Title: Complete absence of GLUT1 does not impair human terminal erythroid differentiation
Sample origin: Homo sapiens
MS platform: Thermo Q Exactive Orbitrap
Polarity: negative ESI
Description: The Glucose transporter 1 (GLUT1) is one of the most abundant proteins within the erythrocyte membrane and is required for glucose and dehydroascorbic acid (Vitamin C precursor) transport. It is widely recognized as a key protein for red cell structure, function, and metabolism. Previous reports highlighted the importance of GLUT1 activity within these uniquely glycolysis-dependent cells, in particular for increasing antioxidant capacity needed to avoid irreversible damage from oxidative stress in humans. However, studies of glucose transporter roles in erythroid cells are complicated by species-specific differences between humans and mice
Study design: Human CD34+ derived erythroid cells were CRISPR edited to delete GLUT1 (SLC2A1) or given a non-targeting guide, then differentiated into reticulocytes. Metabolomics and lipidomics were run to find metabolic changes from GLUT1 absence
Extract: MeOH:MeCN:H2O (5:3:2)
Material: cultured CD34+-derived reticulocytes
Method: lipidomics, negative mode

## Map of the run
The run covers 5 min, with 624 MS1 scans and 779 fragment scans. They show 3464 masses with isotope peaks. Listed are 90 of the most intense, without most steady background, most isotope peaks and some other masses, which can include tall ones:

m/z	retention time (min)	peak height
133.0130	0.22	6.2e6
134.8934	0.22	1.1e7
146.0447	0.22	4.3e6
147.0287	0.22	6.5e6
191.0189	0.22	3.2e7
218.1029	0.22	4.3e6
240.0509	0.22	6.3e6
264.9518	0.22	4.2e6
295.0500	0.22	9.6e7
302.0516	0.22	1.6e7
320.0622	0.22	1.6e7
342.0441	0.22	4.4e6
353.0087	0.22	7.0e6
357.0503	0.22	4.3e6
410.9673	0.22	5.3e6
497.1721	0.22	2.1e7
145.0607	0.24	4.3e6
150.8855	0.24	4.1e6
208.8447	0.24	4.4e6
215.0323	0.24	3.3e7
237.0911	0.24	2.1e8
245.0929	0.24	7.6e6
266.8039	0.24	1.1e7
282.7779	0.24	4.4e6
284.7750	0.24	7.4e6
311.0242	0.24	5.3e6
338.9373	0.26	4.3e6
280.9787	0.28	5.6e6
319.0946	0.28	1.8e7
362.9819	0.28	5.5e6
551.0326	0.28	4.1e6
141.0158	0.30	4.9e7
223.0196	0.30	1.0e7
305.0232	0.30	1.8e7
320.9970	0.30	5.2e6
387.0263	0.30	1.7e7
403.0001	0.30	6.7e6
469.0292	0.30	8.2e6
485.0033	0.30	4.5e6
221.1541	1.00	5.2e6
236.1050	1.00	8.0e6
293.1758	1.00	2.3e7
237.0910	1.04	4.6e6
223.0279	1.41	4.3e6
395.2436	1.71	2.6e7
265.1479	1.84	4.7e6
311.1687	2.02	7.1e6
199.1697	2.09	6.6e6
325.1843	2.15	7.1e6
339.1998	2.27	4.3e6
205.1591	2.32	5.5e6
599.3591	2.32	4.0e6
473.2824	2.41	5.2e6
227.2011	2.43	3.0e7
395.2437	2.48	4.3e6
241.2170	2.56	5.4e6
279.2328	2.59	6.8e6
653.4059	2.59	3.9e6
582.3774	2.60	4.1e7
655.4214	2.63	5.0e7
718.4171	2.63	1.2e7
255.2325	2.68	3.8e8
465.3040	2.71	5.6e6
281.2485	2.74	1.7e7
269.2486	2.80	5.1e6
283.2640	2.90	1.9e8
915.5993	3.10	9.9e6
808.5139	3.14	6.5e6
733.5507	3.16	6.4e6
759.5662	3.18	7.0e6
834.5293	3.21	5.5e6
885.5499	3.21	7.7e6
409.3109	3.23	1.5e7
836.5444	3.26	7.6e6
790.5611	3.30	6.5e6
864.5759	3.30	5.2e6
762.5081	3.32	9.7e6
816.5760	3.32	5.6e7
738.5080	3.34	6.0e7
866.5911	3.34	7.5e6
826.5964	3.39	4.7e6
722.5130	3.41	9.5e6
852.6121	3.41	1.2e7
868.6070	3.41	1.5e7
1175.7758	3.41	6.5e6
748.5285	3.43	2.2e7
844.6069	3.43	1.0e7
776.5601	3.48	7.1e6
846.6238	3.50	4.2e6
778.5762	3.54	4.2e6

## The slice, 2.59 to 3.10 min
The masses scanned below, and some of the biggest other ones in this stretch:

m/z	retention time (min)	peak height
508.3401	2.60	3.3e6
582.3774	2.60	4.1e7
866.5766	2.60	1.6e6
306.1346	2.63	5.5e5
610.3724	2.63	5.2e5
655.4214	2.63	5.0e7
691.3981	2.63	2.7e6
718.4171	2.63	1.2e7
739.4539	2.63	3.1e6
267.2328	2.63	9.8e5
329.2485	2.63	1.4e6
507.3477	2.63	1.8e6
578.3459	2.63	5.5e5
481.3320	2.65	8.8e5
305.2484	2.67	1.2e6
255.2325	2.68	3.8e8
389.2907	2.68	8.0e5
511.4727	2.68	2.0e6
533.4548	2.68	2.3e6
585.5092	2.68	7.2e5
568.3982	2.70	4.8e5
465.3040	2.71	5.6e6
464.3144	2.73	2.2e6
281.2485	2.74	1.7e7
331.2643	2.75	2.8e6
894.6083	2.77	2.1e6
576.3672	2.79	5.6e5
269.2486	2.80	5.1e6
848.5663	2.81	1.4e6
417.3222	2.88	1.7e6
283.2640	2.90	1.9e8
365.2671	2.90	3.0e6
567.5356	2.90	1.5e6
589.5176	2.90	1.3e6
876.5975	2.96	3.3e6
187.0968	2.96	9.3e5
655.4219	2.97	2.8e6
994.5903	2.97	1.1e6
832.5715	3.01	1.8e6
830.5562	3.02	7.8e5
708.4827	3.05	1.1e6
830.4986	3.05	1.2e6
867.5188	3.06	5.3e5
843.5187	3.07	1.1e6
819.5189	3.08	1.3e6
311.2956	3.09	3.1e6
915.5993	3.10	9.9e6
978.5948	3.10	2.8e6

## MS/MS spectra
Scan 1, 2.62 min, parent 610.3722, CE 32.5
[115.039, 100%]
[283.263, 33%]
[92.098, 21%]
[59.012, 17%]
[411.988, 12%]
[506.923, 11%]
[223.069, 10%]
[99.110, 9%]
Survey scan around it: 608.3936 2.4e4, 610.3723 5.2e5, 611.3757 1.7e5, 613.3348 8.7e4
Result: A weak lead: PC 20:0, C28H56NO8P, [M+HCOO]-. A better scan would help confirm this.
Peak assignments:
  115.039 C5H7O3-
  283.263 C18H35O2-

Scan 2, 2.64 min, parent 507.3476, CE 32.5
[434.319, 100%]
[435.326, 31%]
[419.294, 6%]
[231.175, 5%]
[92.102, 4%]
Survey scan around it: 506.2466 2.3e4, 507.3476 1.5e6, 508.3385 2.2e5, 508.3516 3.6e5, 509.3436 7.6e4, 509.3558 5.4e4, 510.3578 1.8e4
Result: Tentative composition C33H47O4-.

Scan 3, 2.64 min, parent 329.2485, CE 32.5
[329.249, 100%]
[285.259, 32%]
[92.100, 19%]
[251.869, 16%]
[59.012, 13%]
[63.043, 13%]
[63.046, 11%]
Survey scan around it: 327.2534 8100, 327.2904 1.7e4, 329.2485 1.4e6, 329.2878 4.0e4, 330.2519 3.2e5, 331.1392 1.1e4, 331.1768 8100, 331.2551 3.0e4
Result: Tentative composition C22H33O2-.

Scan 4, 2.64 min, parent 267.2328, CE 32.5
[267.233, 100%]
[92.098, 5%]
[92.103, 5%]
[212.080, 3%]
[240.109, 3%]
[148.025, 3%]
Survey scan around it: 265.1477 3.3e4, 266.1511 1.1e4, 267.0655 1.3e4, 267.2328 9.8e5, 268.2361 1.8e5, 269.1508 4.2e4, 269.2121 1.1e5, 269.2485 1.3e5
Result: Tentative composition C17H31O2-.

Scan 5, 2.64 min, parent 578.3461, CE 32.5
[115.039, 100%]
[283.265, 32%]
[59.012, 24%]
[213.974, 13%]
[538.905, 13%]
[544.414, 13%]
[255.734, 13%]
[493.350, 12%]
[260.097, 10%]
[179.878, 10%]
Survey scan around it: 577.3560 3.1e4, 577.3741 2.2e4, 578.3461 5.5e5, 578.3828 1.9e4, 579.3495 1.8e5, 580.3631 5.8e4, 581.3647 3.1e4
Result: Tentative composition C28H53NO9P-. A better scan would help confirm this.
Peak assignments:
  115.039 C5H7O3-
  213.974 C3H5NO8P-

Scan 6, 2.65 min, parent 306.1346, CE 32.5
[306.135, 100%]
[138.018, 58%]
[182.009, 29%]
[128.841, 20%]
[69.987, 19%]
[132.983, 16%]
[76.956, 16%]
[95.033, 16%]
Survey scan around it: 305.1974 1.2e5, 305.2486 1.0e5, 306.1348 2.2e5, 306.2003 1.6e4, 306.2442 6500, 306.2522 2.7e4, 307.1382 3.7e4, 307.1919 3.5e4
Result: Tentative composition C16H20NO5-.

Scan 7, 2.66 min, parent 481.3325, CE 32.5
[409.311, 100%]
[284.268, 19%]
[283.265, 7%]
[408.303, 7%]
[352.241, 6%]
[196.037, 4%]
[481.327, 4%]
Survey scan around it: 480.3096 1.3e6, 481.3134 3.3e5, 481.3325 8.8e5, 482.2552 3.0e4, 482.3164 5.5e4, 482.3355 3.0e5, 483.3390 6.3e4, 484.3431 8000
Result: Tentative composition C31H45O4-. A better scan would help confirm this.

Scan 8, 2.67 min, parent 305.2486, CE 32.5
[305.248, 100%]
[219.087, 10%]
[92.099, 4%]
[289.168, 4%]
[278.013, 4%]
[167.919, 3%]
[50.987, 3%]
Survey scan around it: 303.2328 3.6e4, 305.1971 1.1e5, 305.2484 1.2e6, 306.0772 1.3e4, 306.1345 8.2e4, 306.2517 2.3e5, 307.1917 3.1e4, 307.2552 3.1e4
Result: Tentative composition C20H33O2-.

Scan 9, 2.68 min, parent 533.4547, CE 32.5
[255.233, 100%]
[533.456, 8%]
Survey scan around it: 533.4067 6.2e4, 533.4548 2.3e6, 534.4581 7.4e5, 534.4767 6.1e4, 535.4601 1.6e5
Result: Ion formula C32H62NaO4-; adduct and structure open. Another ion of the same compound would help confirm this.

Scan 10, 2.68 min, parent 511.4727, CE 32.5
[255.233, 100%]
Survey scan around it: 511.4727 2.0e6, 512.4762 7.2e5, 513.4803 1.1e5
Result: Ion formula C32H63O4-; adduct and structure open.

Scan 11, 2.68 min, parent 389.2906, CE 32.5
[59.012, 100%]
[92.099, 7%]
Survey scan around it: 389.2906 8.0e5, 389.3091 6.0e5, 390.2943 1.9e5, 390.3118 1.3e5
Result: Tentative composition C21H41O6-. Some main peaks are unassigned, so the spectrum may be mixed.

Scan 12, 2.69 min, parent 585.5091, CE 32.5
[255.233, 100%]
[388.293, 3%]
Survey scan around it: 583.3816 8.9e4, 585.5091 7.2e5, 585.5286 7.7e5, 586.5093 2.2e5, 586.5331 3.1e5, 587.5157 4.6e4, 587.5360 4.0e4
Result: Tentative composition C35H69O6-. The spectrum may be mixed.
Peak assignments:
  255.233 C16H31O2-

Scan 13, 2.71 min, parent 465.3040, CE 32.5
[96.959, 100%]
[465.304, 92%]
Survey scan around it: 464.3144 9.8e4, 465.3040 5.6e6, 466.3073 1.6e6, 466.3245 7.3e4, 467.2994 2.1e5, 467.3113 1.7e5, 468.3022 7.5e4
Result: Tentative composition C27H45O4S-. Likely class: Steroids and steroid derivatives.
Peak assignments:
  96.959 HO4S-
  465.304 C27H45O4S- precursor
Ranked candidates for C27H46O4S [M-H]-:
  cholesterol sulfate, CC(C)CCCC(C)C1CCC2C3CC=C4CC(OS(=O)(=O)O)CCC4(C)C3CCC12C (16%)
  CC(CCC(C)(C)C)C1CCC2C3CC=C4CC(OS(=O)(=O)O)CCC4(C)C3CCC12C (3%)
  not listed (81%)

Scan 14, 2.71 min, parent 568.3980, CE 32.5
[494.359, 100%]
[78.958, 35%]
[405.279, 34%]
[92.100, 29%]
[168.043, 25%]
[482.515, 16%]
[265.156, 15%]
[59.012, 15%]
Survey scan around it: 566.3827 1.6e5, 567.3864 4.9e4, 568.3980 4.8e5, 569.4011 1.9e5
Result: C28H59NO8P-; most likely C26H56NO6P as [M+CH3COO]-. No structure assigned.
Peak assignments:
  168.043 C4H11NO4P-
  265.156 C12H26O4P-
  494.359 C25H53NO6P- loss of C3H6O2

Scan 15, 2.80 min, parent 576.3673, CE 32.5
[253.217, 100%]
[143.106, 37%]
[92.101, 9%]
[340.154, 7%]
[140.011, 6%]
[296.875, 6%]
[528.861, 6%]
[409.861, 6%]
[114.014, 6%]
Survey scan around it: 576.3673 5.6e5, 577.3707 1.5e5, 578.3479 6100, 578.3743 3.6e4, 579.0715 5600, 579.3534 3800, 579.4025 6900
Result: [M-H]- of PE 8:0_16:1, C29H56NO8P (rule-based lipid annotation). Double-bond positions are not determined.
Peak assignments:
  140.011 C2H7NO4P-
  143.106 C8H15O2-
  253.217 C16H29O2-

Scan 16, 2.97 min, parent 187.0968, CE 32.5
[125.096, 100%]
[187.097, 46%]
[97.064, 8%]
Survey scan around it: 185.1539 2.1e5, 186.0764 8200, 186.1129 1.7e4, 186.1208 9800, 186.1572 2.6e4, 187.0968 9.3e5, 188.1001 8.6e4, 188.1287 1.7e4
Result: Ion formula C9H15O4-; adduct and structure open. Likely class: Fatty Acyls.
Peak assignments:
  125.096 C8H13O- loss of CH2O3
  187.097 C9H15O4- precursor

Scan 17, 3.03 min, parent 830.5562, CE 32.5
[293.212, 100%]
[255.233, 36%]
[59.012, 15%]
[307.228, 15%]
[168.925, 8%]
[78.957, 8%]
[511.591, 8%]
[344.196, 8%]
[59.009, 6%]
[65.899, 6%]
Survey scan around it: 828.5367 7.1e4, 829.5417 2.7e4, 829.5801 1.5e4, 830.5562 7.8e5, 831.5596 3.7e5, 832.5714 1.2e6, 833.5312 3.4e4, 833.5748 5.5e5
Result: Tentative composition C44H81NO11P-.

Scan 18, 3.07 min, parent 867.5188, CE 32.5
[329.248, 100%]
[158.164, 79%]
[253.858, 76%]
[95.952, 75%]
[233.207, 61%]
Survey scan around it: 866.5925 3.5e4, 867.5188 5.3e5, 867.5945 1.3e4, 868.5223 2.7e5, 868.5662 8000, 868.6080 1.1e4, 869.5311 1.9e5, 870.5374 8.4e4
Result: Tentative composition C48H77NaO10P-. Another ion of the same compound would help confirm this. Some main peaks are unassigned, so the spectrum may be mixed.

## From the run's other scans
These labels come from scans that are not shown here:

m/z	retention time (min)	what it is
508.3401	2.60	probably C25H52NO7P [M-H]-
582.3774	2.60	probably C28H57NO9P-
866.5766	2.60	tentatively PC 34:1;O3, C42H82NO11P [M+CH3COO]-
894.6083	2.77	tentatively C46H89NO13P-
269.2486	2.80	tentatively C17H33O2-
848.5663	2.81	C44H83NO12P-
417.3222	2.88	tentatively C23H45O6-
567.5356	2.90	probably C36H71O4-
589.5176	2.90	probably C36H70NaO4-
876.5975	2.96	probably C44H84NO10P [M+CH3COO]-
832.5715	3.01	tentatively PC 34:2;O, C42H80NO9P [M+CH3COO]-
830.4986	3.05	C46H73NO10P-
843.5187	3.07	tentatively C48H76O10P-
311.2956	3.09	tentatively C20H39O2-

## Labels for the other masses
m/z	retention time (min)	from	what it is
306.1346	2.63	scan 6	tentatively C16H20NO5-
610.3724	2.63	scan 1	tentatively PC 20:0, C28H56NO8P [M+HCOO]-
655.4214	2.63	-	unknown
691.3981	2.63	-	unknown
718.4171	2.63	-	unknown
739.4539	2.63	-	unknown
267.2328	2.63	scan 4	tentatively C17H31O2-
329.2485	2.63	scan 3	tentatively C22H33O2-
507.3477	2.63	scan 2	tentatively C33H47O4-
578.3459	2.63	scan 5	tentatively C28H53NO9P-
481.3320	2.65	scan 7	tentatively C31H45O4-
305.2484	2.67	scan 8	tentatively C20H33O2-
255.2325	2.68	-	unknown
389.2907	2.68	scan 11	tentatively C21H41O6- (the spectrum may be mixed)
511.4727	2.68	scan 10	probably C32H63O4-
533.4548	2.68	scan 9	probably C32H62NaO4-
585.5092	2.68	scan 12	tentatively C35H69O6- (the spectrum may be mixed)
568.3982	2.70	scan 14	probably C26H56NO6P [M+CH3COO]-
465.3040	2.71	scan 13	tentatively C27H45O4S-
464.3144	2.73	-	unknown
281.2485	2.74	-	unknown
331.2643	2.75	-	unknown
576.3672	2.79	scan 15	PE 8:0_16:1, C29H56NO8P [M-H]-
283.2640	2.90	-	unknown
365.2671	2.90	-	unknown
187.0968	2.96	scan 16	C9H15O4-
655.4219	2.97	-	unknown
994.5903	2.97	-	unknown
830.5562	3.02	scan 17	tentatively C44H81NO11P-
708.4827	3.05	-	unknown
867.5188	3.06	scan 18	tentatively C48H77NaO10P- (the spectrum may be mixed)
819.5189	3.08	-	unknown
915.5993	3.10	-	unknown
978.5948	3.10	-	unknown